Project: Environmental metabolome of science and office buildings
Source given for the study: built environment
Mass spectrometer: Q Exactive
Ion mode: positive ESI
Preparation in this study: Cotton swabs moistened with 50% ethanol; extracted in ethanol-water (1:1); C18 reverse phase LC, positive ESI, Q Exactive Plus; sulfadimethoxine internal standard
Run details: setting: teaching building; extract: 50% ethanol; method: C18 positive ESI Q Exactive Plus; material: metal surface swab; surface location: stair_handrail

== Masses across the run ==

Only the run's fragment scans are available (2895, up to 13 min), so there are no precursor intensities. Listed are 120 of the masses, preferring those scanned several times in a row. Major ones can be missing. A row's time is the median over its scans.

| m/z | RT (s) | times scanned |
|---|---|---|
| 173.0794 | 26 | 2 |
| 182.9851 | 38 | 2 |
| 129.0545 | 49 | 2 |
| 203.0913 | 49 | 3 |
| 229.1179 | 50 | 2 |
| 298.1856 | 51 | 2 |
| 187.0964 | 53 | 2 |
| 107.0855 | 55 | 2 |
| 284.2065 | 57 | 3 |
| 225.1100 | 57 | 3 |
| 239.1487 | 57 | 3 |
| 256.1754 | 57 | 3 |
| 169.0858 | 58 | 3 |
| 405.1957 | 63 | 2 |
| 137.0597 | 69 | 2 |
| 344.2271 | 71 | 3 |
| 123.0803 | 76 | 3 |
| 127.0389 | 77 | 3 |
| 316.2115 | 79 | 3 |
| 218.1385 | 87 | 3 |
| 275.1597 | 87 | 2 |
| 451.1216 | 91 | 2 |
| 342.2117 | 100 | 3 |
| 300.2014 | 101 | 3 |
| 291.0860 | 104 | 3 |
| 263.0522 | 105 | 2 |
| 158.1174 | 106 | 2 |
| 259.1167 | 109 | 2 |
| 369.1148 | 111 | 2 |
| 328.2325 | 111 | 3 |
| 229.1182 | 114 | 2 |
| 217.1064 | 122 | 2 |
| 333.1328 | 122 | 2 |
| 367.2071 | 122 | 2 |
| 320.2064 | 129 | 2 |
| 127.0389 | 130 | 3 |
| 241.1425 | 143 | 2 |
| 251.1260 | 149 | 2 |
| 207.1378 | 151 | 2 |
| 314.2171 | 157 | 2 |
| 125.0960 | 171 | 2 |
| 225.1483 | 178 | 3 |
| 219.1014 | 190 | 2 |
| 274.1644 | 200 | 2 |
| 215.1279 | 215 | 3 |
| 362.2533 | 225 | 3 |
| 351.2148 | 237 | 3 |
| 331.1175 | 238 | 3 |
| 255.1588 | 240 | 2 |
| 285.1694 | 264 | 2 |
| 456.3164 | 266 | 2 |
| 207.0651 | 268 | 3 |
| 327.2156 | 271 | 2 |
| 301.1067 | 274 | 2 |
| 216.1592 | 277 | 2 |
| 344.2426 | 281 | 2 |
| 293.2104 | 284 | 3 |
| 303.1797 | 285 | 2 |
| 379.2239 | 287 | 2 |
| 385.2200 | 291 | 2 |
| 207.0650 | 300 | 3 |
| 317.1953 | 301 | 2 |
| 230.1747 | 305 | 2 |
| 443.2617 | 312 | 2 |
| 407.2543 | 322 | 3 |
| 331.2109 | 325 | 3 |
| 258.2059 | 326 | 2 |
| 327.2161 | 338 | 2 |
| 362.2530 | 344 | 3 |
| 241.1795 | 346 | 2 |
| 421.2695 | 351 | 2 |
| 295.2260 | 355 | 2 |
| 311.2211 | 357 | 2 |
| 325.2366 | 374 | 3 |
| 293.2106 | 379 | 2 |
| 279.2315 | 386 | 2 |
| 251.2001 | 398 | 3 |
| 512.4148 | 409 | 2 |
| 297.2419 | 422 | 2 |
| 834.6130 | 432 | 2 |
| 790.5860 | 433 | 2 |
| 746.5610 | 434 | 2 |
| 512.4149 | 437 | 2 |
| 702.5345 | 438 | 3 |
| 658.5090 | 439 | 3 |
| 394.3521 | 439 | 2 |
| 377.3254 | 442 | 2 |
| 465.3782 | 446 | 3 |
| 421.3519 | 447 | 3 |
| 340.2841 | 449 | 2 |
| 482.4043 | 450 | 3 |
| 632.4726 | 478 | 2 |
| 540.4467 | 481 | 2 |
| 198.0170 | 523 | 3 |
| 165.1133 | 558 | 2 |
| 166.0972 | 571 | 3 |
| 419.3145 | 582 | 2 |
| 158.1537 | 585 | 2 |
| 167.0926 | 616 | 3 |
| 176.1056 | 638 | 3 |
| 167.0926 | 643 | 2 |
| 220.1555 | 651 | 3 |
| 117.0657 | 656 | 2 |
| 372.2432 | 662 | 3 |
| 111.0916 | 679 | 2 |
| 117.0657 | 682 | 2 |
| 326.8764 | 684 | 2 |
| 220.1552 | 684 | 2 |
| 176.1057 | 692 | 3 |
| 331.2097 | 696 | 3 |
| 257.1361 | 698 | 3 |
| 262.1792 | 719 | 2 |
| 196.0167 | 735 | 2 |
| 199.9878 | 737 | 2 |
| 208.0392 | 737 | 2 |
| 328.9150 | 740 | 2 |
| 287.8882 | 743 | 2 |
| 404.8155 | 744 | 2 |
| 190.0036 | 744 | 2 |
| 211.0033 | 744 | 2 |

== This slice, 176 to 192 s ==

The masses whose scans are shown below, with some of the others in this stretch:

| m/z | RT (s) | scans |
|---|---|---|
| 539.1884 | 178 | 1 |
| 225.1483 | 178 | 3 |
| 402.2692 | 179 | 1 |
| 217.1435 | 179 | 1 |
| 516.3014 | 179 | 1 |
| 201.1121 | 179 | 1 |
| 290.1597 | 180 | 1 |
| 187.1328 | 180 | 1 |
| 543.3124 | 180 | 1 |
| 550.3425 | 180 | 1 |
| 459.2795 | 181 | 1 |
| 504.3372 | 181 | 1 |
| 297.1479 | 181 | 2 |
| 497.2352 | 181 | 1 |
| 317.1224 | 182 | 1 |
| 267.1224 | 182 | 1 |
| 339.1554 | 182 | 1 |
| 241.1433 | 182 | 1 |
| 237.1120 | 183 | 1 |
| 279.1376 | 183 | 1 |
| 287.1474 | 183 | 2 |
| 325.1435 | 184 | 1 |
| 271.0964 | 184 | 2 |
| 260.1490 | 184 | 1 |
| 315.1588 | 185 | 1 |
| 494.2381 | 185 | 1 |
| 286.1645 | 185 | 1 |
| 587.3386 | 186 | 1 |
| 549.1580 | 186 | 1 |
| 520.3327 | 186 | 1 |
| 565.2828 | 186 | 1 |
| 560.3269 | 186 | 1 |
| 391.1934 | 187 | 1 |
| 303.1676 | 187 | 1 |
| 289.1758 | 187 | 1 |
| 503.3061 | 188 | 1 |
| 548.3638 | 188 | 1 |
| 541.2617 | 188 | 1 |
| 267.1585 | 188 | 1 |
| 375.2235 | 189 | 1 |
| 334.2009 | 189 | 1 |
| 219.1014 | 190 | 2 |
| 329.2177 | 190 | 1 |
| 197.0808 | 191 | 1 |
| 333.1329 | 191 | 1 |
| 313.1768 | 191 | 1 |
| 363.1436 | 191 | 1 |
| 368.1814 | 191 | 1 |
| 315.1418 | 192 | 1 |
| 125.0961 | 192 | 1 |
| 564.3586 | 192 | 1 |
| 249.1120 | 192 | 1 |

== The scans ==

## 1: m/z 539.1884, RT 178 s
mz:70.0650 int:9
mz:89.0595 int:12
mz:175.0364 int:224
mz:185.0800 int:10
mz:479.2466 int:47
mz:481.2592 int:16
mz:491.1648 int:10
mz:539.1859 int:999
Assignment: Best ion formula, uncertain: C27H32NaO10+.
Structure candidates for C27H32O10 [M+Na]+, most likely first:
0.24 COc1cc(C(O)C(CO)Oc2ccc(C(O)C(CO)c3ccc(O)c(OC)c3)cc2OC)ccc1O
0.76 not listed
Peak assignments:
539.1859: C27H32NaO10+ precursor
185.0800: C9H13O4+
175.0364: C8H8NaO3+
89.0595: C4H9O2+

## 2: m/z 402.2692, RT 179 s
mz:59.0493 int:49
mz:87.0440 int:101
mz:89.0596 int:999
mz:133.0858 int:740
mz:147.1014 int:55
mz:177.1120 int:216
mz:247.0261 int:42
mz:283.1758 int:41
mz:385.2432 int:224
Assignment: C17H40NO9+; most likely C17H36O9 as [M+NH4]+. No structure assigned. Likely class: Organooxygen compounds.
Structure candidates for C17H36O9 [M+NH4]+, most likely first:
0.23 COCCOCCOCCOCCOCCOCCOCCOCCO
0.06 OCCOCCOCCOCCCOCCOCCOCCOCCO (in silico)
0.03 OCCOCCOCCCOCCOCCOCCOCCOCCO (in silico)
0.68 not listed
Peak assignments:
385.2432: C17H37O9+ (loss of NH3)
283.1758: C12H27O7+ (loss of C5H13NO2)
177.1120: C8H17O4+
147.1014: C7H15O3+
133.0858: C6H13O3+
89.0596: C4H9O2+
87.0440: C4H7O2+
59.0493: C3H7O+

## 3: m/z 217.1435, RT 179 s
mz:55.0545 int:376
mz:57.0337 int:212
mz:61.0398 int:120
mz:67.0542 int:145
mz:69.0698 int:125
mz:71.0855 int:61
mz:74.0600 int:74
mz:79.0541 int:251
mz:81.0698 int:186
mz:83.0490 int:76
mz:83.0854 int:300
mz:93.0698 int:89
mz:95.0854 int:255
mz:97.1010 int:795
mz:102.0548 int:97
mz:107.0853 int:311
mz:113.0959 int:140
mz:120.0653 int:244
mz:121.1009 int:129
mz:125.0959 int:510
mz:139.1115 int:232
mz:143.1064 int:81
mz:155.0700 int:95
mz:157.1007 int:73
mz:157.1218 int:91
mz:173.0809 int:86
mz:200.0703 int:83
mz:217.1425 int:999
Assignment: A weak lead: MG 8:0;O, C11H22O5, [M+H-H2O]+.
Peak assignments:
217.1425: C11H21O4+ precursor
173.0809: C8H13O4+ (loss of C3H8)
157.1218: C9H17O2+ (loss of C2H4O2)
155.0700: C8H11O3+
143.1064: C8H15O2+ (loss of C3H6O2)
139.1115: C9H15O+ (loss of C2H6O3)
125.0959: C8H13O+ (loss of C3H8O3)
121.1009: C9H13+
113.0959: C7H13O+ (loss of C4H8O3)
107.0853: C8H11+
97.1010: C7H13+ (loss of C4H8O4)
95.0854: C7H11+ (loss of C4H10O4)
93.0698: C7H9+
83.0854: C6H11+ (loss of C5H10O4)
83.0490: C5H7O+ (loss of C6H14O3)
81.0698: C6H9+ (loss of C5H12O4)
79.0541: C6H7+
71.0855: C5H11+ (loss of C6H10O4)
69.0698: C5H9+ (loss of C6H12O4)
67.0542: C5H7+ (loss of C6H14O4)
57.0337: C3H5O+ (loss of C8H16O3)
55.0545: C4H7+ (loss of C7H14O4)

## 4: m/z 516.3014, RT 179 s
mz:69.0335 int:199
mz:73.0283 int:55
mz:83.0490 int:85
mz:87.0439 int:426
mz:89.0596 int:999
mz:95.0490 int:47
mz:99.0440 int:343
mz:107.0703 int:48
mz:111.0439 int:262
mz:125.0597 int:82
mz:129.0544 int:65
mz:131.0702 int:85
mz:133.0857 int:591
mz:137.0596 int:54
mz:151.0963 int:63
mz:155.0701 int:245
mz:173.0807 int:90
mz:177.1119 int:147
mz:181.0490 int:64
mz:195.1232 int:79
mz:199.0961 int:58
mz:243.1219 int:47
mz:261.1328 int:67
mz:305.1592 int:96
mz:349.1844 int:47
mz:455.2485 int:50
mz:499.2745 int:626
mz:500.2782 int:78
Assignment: Best ion formula, uncertain: C22H46NO12+.
Structure candidates for C22H42O12 [M+NH4]+, most likely first:
0.28 OCCOCCOCCOCCOC1COC2C(OCCOCCOCCOCCO)COC12
0.06 O=C(CCCCC(=O)OCCOCCOCCOCCO)OCCOCCOCCOCCO
0.03 OCCOCCOCCOCCOCCOC1COC2C(OCCOCCOCCO)COC12 (in silico)
0.63 not listed
Peak assignments:
499.2745: C22H43O12+ (loss of NH3)
455.2485: C20H39O11+ (loss of C2H7NO)
261.1328: C12H21O6+
243.1219: C12H19O5+
199.0961: C10H15O4+
195.1232: C8H19O5+
181.0490: C9H9O4+
177.1119: C8H17O4+
173.0807: C8H13O4+
155.0701: C8H11O3+
151.0963: C6H15O4+
137.0596: C8H9O2+
133.0857: C6H13O3+
131.0702: C6H11O3+
129.0544: C6H9O3+
125.0597: C7H9O2+
111.0439: C6H7O2+
107.0703: C4H11O3+
99.0440: C5H7O2+
95.0490: C6H7O+
89.0596: C4H9O2+
87.0439: C4H7O2+
83.0490: C5H7O+
73.0283: C3H5O2+
69.0335: C4H5O+

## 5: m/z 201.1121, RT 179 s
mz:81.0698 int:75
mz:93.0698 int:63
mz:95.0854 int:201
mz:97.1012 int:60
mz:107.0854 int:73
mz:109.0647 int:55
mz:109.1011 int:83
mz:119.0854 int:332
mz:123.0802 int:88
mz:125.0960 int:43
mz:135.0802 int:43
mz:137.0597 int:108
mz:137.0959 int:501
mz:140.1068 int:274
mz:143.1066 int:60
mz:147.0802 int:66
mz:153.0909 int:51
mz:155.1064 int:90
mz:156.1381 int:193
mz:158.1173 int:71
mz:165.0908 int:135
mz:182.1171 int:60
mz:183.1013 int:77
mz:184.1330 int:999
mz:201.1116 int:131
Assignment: The ion is C10H17O4+. May be an in-source fragment. Much of the strong signal is not assigned to this ion.

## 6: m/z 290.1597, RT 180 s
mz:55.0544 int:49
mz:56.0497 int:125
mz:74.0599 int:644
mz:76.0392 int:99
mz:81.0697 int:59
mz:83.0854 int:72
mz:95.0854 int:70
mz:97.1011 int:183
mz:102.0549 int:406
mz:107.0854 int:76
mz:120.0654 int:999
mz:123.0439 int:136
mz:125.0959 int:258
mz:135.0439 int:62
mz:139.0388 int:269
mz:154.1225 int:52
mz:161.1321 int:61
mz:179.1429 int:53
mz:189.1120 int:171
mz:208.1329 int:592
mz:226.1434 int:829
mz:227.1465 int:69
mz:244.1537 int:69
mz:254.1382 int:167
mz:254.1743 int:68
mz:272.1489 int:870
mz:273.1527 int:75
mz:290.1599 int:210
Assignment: C13H24NO6+; most likely C13H23NO6 as [M+H]+. No structure assigned.
Structure candidates for C13H23NO6 [M+H]+, most likely first:
0.15 CC(O)C(NC(=O)CCCCCCCC(=O)O)C(=O)O (in silico)
0.85 not listed
Peak assignments:
290.1599: C13H24NO6+ precursor
272.1489: C13H22NO5+ (loss of H2O)
254.1382: C13H20NO4+ (loss of 2 H2O)
244.1537: C12H22NO4+ (loss of CH2O2)
226.1434: C12H20NO3+ (loss of CH2O2 + H2O)
208.1329: C12H18NO2+
189.1120: C9H17O4+ (loss of C4H7NO2)
179.1429: C12H19O+ (loss of CH5NO5)
161.1321: C12H17+
154.1225: C9H16NO+ (loss of C4H8O5)
139.0388: C7H7O3+
135.0439: C8H7O2+
125.0959: C8H13O+ (loss of C5H11NO5)
123.0439: C7H7O2+
120.0654: C4H10NO3+ (loss of C9H14O3)
107.0854: C8H11+ (loss of C5H13NO6)
102.0549: C4H8NO2+ (loss of C9H16O4)
97.1011: C7H13+ (loss of C6H11NO6)
95.0854: C7H11+ (loss of C6H13NO6)
83.0854: C6H11+
81.0697: C6H9+
76.0392: C2H6NO2+
74.0599: C3H8NO+
56.0497: C3H6N+
55.0544: C4H7+

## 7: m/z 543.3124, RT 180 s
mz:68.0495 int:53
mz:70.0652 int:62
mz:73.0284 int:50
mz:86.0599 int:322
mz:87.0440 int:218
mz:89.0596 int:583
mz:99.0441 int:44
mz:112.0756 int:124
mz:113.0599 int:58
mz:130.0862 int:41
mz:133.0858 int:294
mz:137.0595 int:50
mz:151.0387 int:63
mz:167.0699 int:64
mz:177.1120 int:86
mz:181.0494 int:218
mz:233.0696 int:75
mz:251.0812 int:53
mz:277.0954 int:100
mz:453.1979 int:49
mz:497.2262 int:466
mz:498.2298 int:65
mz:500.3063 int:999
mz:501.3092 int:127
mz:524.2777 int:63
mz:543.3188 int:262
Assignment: Mass differences fit HNCO to 500.3063. Fragments with one fitting formula: 133.0858 C6H13O3+, 113.0599 C6H9O2+, 112.0756 C6H10NO+, 89.0596 C4H9O2+, 87.0440 C4H7O2+, 86.0599 C4H8NO+, 70.0652 C4H8N+, 68.0495 C4H6N+. Commonly read as 133.0858 (polyethylene glycol unit), 89.0596 (polyethylene glycol unit), though other structures fit.

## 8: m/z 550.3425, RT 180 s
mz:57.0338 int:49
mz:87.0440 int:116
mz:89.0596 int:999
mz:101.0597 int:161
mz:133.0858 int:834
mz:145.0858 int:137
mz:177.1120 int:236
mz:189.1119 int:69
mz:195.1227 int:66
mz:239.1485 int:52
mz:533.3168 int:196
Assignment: [M+NH4]+ of C23H48O13; a weak lead is OCCOCCOCCOCC(COCCOCCO)(COCCOCCO)COCCOCCO or something close to it.
Peak assignments:
533.3168: C23H49O13+ (loss of NH3)
239.1485: C10H23O6+
195.1227: C8H19O5+
189.1119: C9H17O4+
177.1120: C8H17O4+
145.0858: C7H13O3+
133.0858: C6H13O3+
101.0597: C5H9O2+
89.0596: C4H9O2+
87.0440: C4H7O2+
57.0338: C3H5O+

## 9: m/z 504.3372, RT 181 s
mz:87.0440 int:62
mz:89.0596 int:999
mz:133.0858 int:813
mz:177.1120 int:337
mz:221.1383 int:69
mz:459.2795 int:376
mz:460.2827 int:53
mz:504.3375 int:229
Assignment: [M+NH4]+ of C22H46O11; best candidate, uncertain: CCOCCOCCOCCOCCOCCOCCOCCOCCOCCOCCO.
Structure candidates for C22H46O11 [M+NH4]+, most likely first:
0.64 CCOCCOCCOCCOCCOCCOCCOCCOCCOCCOCCO
0.03 OCCOCCOCCOCCOCCCCOCCOCCOCCOCCOCCO
0.33 not listed
Peak assignments:
504.3375: C22H50NO11+ precursor
459.2795: C20H43O11+ (loss of C2H7N)
221.1383: C10H21O5+
177.1120: C8H17O4+
133.0858: C6H13O3+
89.0596: C4H9O2+
87.0440: C4H7O2+

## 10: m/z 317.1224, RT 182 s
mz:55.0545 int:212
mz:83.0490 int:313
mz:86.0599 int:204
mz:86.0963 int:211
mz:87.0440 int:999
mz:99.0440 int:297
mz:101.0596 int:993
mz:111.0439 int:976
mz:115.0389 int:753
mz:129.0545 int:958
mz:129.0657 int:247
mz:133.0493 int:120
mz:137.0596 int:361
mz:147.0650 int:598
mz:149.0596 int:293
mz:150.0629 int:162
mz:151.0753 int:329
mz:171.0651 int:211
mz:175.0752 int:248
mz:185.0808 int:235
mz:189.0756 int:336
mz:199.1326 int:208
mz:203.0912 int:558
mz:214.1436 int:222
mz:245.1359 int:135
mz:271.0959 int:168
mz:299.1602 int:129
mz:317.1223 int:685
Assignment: Mass differences fit C5H8O4 to 185.0808, C6H10O4 to 171.0651, C6H12O6 to 137.0596. Fragments with one fitting formula: 171.0651 C8H11O4+, 151.0753 C9H11O2+, 147.0650 C6H11O4+, 137.0596 C8H9O2+, 133.0493 C5H9O4+, 129.0657 C5H9N2O2+, 129.0545 C6H9O3+, 115.0389 C5H7O3+, 111.0439 C6H7O2+, 101.0596 C5H9O2+, 99.0440 C5H7O2+, 87.0440 C4H7O2+, 86.0963 C5H12N+, 86.0599 C4H8NO+, 83.0490 C5H7O+, 55.0545 C4H7+. Commonly read as 86.0963 (leucine or isoleucine immonium), though other structures fit.

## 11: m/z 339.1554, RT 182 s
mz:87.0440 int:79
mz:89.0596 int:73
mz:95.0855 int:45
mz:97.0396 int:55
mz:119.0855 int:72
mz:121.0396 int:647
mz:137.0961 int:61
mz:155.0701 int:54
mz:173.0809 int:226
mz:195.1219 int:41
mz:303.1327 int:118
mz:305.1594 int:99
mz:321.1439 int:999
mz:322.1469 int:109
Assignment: Candidate ion formulas, none certain: C16H23N2O6+ 0.80. The first would be C16H22N2O6 as [M+H]+. If C16H23N2O6+: peaks explained: 321.1439 C16H21N2O5+, 303.1327 C16H19N2O4+, 195.1219 C8H19O5+, 173.0809 C8H13O4+, 155.0701 C8H11O3+, 137.0961 C9H13O+, 121.0396 C6H5N2O+, 119.0855 C9H11+, 97.0396 C4H5N2O+, 95.0855 C7H11+, 89.0596 C4H9O2+, 87.0440 C4H7O2+. Mass differences fit H2O to 321.1439.

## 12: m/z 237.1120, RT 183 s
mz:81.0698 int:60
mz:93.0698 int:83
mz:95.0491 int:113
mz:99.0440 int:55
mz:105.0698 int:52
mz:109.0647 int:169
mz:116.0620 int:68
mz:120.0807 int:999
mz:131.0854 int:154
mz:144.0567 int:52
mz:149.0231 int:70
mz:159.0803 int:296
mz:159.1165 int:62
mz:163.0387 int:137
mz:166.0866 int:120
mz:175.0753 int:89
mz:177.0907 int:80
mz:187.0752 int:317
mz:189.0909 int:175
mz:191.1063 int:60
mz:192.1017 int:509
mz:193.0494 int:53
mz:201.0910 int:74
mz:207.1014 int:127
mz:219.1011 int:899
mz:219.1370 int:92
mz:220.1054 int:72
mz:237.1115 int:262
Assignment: Mass differences fit H2O to 219.1011, CH2O to 207.1014. Fragments with one fitting formula: 166.0866 C9H12NO2+, 159.1165 C12H15+, 131.0854 C10H11+, 120.0807 C8H10N+, 109.0647 C7H9O+, 105.0698 C8H9+, 99.0440 C5H7O2+, 95.0491 C6H7O+, 93.0698 C7H9+, 81.0698 C6H9+. Commonly read as 120.0807 (phenylalanine immonium), though other structures fit.

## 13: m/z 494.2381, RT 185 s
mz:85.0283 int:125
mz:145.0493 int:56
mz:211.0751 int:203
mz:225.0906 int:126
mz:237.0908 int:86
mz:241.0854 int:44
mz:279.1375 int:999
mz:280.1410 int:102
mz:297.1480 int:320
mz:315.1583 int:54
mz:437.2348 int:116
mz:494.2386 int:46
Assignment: C25H36NO9+; most likely C25H32O9 as [M+NH4]+. No structure assigned. Much of the strong signal is not assigned to this ion.

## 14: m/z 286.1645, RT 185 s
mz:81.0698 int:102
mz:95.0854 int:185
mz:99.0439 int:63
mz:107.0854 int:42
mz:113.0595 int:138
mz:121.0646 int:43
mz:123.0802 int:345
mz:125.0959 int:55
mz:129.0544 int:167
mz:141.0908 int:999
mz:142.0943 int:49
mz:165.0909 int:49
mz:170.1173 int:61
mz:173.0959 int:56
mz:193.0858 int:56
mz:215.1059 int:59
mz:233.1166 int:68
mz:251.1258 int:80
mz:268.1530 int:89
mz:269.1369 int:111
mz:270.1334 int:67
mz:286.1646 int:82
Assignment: The ion is C14H24NO5+.
Peak assignments:
286.1646: C14H24NO5+ precursor
270.1334: C13H20NO5+ (loss of CH4)
268.1530: C14H22NO4+ (loss of H2O)
233.1166: C14H17O3+ (loss of 2 H2O + NH3)
215.1059: C14H15O2+
193.0858: C11H13O3+
173.0959: C12H13O+
170.1173: C9H16NO2+ (loss of C5H8O3)
165.0909: C10H13O2+ (loss of C4H11NO3)
141.0908: C8H13O2+ (loss of C6H11NO3)
129.0544: C6H9O3+ (loss of C8H15NO2)
125.0959: C8H13O+ (loss of C6H11NO4)
123.0802: C8H11O+ (loss of C6H13NO4)
121.0646: C8H9O+ (loss of C6H15NO4)
113.0595: C6H9O2+ (loss of C8H15NO3)
107.0854: C8H11+ (loss of C6H13NO5)
99.0439: C5H7O2+ (loss of C9H17NO3)
95.0854: C7H11+ (loss of C7H13NO5)
81.0698: C6H9+

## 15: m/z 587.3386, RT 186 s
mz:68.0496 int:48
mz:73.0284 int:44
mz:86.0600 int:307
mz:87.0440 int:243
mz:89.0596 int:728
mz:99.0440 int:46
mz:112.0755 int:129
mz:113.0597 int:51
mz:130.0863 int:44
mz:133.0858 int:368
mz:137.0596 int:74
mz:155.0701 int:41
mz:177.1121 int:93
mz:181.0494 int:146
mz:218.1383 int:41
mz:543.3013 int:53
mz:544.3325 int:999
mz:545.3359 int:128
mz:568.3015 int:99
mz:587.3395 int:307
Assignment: Mass differences fit HNCO to 544.3325. Fragments with one fitting formula: 137.0596 C8H9O2+, 133.0858 C6H13O3+, 113.0597 C6H9O2+, 112.0755 C6H10NO+, 89.0596 C4H9O2+, 87.0440 C4H7O2+, 86.0600 C4H8NO+. Commonly read as 133.0858 (polyethylene glycol unit), 89.0596 (polyethylene glycol unit), though other structures fit.

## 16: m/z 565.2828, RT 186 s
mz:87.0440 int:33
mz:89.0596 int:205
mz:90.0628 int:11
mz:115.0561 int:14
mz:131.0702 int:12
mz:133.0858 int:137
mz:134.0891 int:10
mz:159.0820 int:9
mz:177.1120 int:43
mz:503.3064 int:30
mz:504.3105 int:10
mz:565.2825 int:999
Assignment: C24H46NaO13+; most likely C24H46O13 as [M+Na]+. No structure assigned. This ion alone may not settle the call.
Peak assignments:
565.2825: C24H46NaO13+ precursor
177.1120: C8H17O4+
133.0858: C6H13O3+
131.0702: C6H11O3+
89.0596: C4H9O2+
87.0440: C4H7O2+

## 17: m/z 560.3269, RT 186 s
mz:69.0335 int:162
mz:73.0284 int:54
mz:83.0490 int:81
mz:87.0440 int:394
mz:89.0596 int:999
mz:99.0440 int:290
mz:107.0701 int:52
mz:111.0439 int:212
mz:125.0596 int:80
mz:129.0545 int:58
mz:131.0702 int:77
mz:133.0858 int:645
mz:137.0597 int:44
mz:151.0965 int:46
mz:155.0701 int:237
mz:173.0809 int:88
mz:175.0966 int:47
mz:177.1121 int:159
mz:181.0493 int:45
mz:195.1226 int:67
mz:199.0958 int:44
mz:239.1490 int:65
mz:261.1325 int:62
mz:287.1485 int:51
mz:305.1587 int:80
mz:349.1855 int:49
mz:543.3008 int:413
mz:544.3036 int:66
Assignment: Comes out with scan 16, and the two masses fit one molecule, C24H46O13, as [M+Na]+ there and [M+NH4]+ here. So this ion is probably C24H50NO13+.
Peak assignments:
543.3008: C24H47O13+ (loss of NH3)
305.1587: C14H25O7+
287.1485: C14H23O6+
261.1325: C12H21O6+
239.1490: C10H23O6+
199.0958: C10H15O4+
195.1226: C8H19O5+
181.0493: C9H9O4+
177.1121: C8H17O4+
175.0966: C8H15O4+
173.0809: C8H13O4+
155.0701: C8H11O3+
151.0965: C6H15O4+
137.0597: C8H9O2+
133.0858: C6H13O3+
131.0702: C6H11O3+
129.0545: C6H9O3+
125.0596: C7H9O2+
111.0439: C6H7O2+
107.0701: C4H11O3+
99.0440: C5H7O2+
89.0596: C4H9O2+
87.0440: C4H7O2+
83.0490: C5H7O+
73.0284: C3H5O2+
69.0335: C4H5O+

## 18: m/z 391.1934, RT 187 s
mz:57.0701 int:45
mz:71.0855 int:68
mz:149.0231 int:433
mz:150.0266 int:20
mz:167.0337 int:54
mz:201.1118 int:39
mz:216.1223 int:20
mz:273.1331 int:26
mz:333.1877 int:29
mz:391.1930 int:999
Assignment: Fragments with one fitting formula: 71.0855 C5H11+, 57.0701 C4H9+.

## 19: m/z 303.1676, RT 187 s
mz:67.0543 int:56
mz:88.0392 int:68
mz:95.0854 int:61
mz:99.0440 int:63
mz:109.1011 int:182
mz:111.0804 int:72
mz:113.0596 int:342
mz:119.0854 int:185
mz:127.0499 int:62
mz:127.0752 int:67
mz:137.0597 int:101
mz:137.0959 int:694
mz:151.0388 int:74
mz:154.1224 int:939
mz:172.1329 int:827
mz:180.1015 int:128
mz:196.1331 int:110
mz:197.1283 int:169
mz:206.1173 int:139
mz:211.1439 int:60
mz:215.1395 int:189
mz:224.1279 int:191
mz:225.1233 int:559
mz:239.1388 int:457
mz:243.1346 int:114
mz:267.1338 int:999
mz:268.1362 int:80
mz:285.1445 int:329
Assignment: Fragments with one fitting formula: 172.1329 C9H18NO2+, 154.1224 C9H16NO+, 137.0959 C9H13O+, 137.0597 C8H9O2+, 127.0752 C7H11O2+, 127.0499 C5H7N2O2+, 119.0854 C9H11+, 113.0596 C6H9O2+, 111.0804 C7H11O+, 109.1011 C8H13+, 99.0440 C5H7O2+, 95.0854 C7H11+, 88.0392 C3H6NO2+, 67.0543 C5H7+.

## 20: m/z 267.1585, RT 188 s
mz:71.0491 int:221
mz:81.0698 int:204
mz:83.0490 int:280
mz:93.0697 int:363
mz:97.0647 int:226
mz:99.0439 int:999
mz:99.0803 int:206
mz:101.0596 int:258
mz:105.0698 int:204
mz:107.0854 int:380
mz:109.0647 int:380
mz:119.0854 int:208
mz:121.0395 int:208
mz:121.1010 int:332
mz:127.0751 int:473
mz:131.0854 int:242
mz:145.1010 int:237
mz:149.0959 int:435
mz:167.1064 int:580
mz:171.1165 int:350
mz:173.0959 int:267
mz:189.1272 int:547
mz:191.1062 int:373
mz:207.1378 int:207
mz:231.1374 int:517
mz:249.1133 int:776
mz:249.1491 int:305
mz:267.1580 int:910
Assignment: Best ion formula, uncertain: C15H23O4+. A better scan would help confirm this.
Peak assignments:
267.1580: C15H23O4+ precursor
249.1491: C15H21O3+ (loss of H2O)
231.1374: C15H19O2+ (loss of 2 H2O)
207.1378: C13H19O2+ (loss of C2H4O2)
191.1062: C12H15O2+ (loss of C3H8O2)
189.1272: C13H17O+ (loss of C2H6O3)
173.0959: C12H13O+
171.1165: C13H15+
167.1064: C10H15O2+ (loss of C5H8O2)
149.0959: C10H13O+ (loss of C5H10O3)
145.1010: C11H13+ (loss of C4H10O4)
131.0854: C10H11+ (loss of C5H12O4)
127.0751: C7H11O2+ (loss of C8H12O2)
121.1010: C9H13+ (loss of C6H10O4)
119.0854: C9H11+ (loss of C6H12O4)
109.0647: C7H9O+ (loss of C8H14O3)
107.0854: C8H11+ (loss of C7H12O4)
105.0698: C8H9+ (loss of C7H14O4)
101.0596: C5H9O2+ (loss of C10H14O2)
99.0803: C6H11O+ (loss of C9H12O3)
99.0439: C5H7O2+ (loss of C10H16O2)
97.0647: C6H9O+ (loss of C9H14O3)
93.0697: C7H9+ (loss of C8H14O4)
83.0490: C5H7O+ (loss of C10H16O3)
81.0698: C6H9+ (loss of C9H14O4)
71.0491: C4H7O+ (loss of C11H16O3)

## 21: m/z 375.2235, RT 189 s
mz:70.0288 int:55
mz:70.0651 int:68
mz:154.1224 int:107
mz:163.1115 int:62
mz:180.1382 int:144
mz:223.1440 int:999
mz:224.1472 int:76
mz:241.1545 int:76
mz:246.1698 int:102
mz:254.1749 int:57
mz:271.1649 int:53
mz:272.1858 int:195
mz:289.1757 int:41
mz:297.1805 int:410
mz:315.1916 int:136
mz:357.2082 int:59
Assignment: Candidate ion formulas, none certain: C16H31N4O6+ 0.51. The first would be C16H30N4O6 as [M+H]+. If C16H31N4O6+: peaks explained: 315.1916 C15H27N2O5+, 297.1805 C15H25N2O4+, 289.1757 C13H25N2O5+, 272.1858 C14H26NO4+, 271.1649 C13H23N2O4+, 254.1749 C14H24NO3+, 246.1698 C12H24NO4+, 241.1545 C12H21N2O3+, 223.1440 C12H19N2O2+, 180.1382 C11H18NO+, 163.1115 C11H15O+, 154.1224 C9H16NO+, 70.0651 C4H8N+, 70.0288 C3H4NO+.

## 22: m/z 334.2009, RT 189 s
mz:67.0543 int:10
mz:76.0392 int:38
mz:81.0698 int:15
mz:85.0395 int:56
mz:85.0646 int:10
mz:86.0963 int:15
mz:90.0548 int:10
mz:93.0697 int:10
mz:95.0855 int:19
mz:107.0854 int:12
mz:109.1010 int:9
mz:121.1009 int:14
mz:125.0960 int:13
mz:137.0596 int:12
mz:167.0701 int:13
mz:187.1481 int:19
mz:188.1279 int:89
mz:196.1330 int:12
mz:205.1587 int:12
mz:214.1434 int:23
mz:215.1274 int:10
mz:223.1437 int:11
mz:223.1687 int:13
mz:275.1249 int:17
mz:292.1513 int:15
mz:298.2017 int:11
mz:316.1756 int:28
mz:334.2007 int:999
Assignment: Mass differences fit C5H7NO3 to 205.1587. Fragments with one fitting formula: 137.0596 C8H9O2+, 125.0960 C8H13O+, 121.1009 C9H13+, 109.1010 C8H13+, 107.0854 C8H11+, 95.0855 C7H11+, 93.0697 C7H9+, 90.0548 C3H8NO2+, 86.0963 C5H12N+, 85.0646 C5H9O+, 85.0395 C3H5N2O+, 81.0698 C6H9+, 76.0392 C2H6NO2+, 67.0543 C5H7+. Commonly read as 86.0963 (leucine or isoleucine immonium), though other structures fit.

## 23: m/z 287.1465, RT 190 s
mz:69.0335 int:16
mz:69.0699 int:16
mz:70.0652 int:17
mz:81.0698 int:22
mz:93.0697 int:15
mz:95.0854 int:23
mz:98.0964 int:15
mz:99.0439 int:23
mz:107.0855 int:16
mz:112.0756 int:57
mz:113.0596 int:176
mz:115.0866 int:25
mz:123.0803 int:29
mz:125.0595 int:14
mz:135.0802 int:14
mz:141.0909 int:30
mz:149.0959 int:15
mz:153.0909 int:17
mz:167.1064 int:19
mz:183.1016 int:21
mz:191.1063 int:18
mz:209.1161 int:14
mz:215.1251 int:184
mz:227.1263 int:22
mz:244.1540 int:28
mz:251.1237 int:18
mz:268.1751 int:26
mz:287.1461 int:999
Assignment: Best ion formula, uncertain: C12H24NaO6+. This ion alone may not settle the call.
Peak assignments:
287.1461: C12H24NaO6+ precursor
215.1251: C9H20NaO4+ (loss of C3H4O2)
209.1161: C12H17O3+
191.1063: C12H15O2+
183.1016: C10H15O3+
167.1064: C10H15O2+
153.0909: C9H13O2+
149.0959: C10H13O+
141.0909: C8H13O2+
135.0802: C9H11O+
125.0595: C7H9O2+
123.0803: C8H11O+
113.0596: C6H9O2+
107.0855: C8H11+
99.0439: C5H7O2+
95.0854: C7H11+
93.0697: C7H9+
81.0698: C6H9+
69.0699: C5H9+
69.0335: C4H5O+

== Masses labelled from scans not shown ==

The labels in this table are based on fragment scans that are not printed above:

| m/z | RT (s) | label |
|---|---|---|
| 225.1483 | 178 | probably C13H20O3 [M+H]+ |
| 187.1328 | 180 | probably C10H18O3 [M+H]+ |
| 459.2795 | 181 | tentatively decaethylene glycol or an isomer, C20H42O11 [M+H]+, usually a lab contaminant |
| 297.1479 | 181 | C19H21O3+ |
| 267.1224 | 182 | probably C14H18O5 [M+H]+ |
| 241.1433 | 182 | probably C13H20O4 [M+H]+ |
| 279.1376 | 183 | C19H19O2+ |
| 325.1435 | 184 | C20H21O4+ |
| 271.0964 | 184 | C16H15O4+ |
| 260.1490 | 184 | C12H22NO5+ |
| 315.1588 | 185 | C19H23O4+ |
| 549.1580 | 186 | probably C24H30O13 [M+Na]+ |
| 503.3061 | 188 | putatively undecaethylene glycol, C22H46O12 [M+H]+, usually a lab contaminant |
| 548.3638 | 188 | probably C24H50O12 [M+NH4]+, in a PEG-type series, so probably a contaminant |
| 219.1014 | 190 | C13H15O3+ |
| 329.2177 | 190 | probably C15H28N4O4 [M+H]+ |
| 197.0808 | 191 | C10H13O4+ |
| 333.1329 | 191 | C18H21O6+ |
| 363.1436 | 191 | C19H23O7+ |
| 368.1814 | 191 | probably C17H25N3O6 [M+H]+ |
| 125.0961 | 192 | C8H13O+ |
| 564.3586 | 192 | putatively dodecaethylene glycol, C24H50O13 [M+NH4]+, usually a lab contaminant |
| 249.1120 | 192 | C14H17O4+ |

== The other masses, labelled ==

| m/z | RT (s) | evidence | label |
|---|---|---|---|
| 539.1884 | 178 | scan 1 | tentatively C27H32NaO10+ |
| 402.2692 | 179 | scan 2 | probably C17H36O9 [M+NH4]+ |
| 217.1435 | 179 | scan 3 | tentatively MG 8:0;O, C11H22O5 [M+H-H2O]+ |
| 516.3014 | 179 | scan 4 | tentatively C22H46NO12+ |
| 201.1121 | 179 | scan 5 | probably C10H17O4+ (the spectrum may be mixed) |
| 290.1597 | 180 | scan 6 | probably C13H23NO6 [M+H]+ |
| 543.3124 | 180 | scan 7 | unlabelled |
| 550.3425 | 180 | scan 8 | tentatively OCCOCCOCCOCC(COCCOCCO)(COCCOCCO)COCCOCCO or an isomer, C23H48O13 [M+NH4]+, usually a lab contaminant |
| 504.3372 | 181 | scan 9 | tentatively CCOCCOCCOCCOCCOCCOCCOCCOCCOCCOCCO, C22H46O11 [M+NH4]+, usually a lab contaminant |
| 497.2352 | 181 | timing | probably [M+K]+ of the molecule that gives 459.2795 (tentatively decaethylene glycol or an isomer), usually a lab contaminant |
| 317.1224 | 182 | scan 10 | unlabelled |
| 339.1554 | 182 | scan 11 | unlabelled |
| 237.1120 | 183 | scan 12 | unlabelled |
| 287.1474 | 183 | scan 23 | tentatively C12H24NaO6+ |
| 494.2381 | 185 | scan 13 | probably C25H32O9 [M+NH4]+ (the spectrum may be mixed) |
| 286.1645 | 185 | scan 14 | C14H24NO5+ |
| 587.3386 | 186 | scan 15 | unlabelled |
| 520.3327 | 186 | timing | probably [M+NH4]+ of the molecule that gives 503.3061 (putatively undecaethylene glycol), usually a lab contaminant |
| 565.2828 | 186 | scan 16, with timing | probably [M+Na]+ of the molecule that gives 560.3269 (C24H46O13) |
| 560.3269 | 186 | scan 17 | probably C24H46O13 [M+NH4]+ |
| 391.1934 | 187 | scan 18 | unlabelled |
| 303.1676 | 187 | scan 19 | unlabelled |
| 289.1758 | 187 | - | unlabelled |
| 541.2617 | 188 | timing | probably [M+K]+ of the molecule that gives 503.3061 (putatively undecaethylene glycol), usually a lab contaminant |
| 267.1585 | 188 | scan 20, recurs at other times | tentatively C15H23O4+ (perhaps background, or a peak's tail) |
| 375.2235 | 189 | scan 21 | unlabelled |
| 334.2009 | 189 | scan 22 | unlabelled |
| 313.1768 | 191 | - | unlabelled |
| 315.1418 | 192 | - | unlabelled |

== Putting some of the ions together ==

- At 181 s, 2 masses probably come from one molecule, tentatively decaethylene glycol or an isomer (C20H42O11), usually a lab contaminant: 459.2795 [M+H]+ and 497.2352 [M+K]+.
- At 186 s, 2 masses probably come from one molecule, C24H46O13: 560.3269 [M+NH4]+ and 565.2828 [M+Na]+.
- At 188 s, 3 masses probably come from one molecule, putatively undecaethylene glycol (C22H46O12), usually a lab contaminant: 503.3061 [M+H]+, 520.3327 [M+NH4]+ and 541.2617 [M+K]+.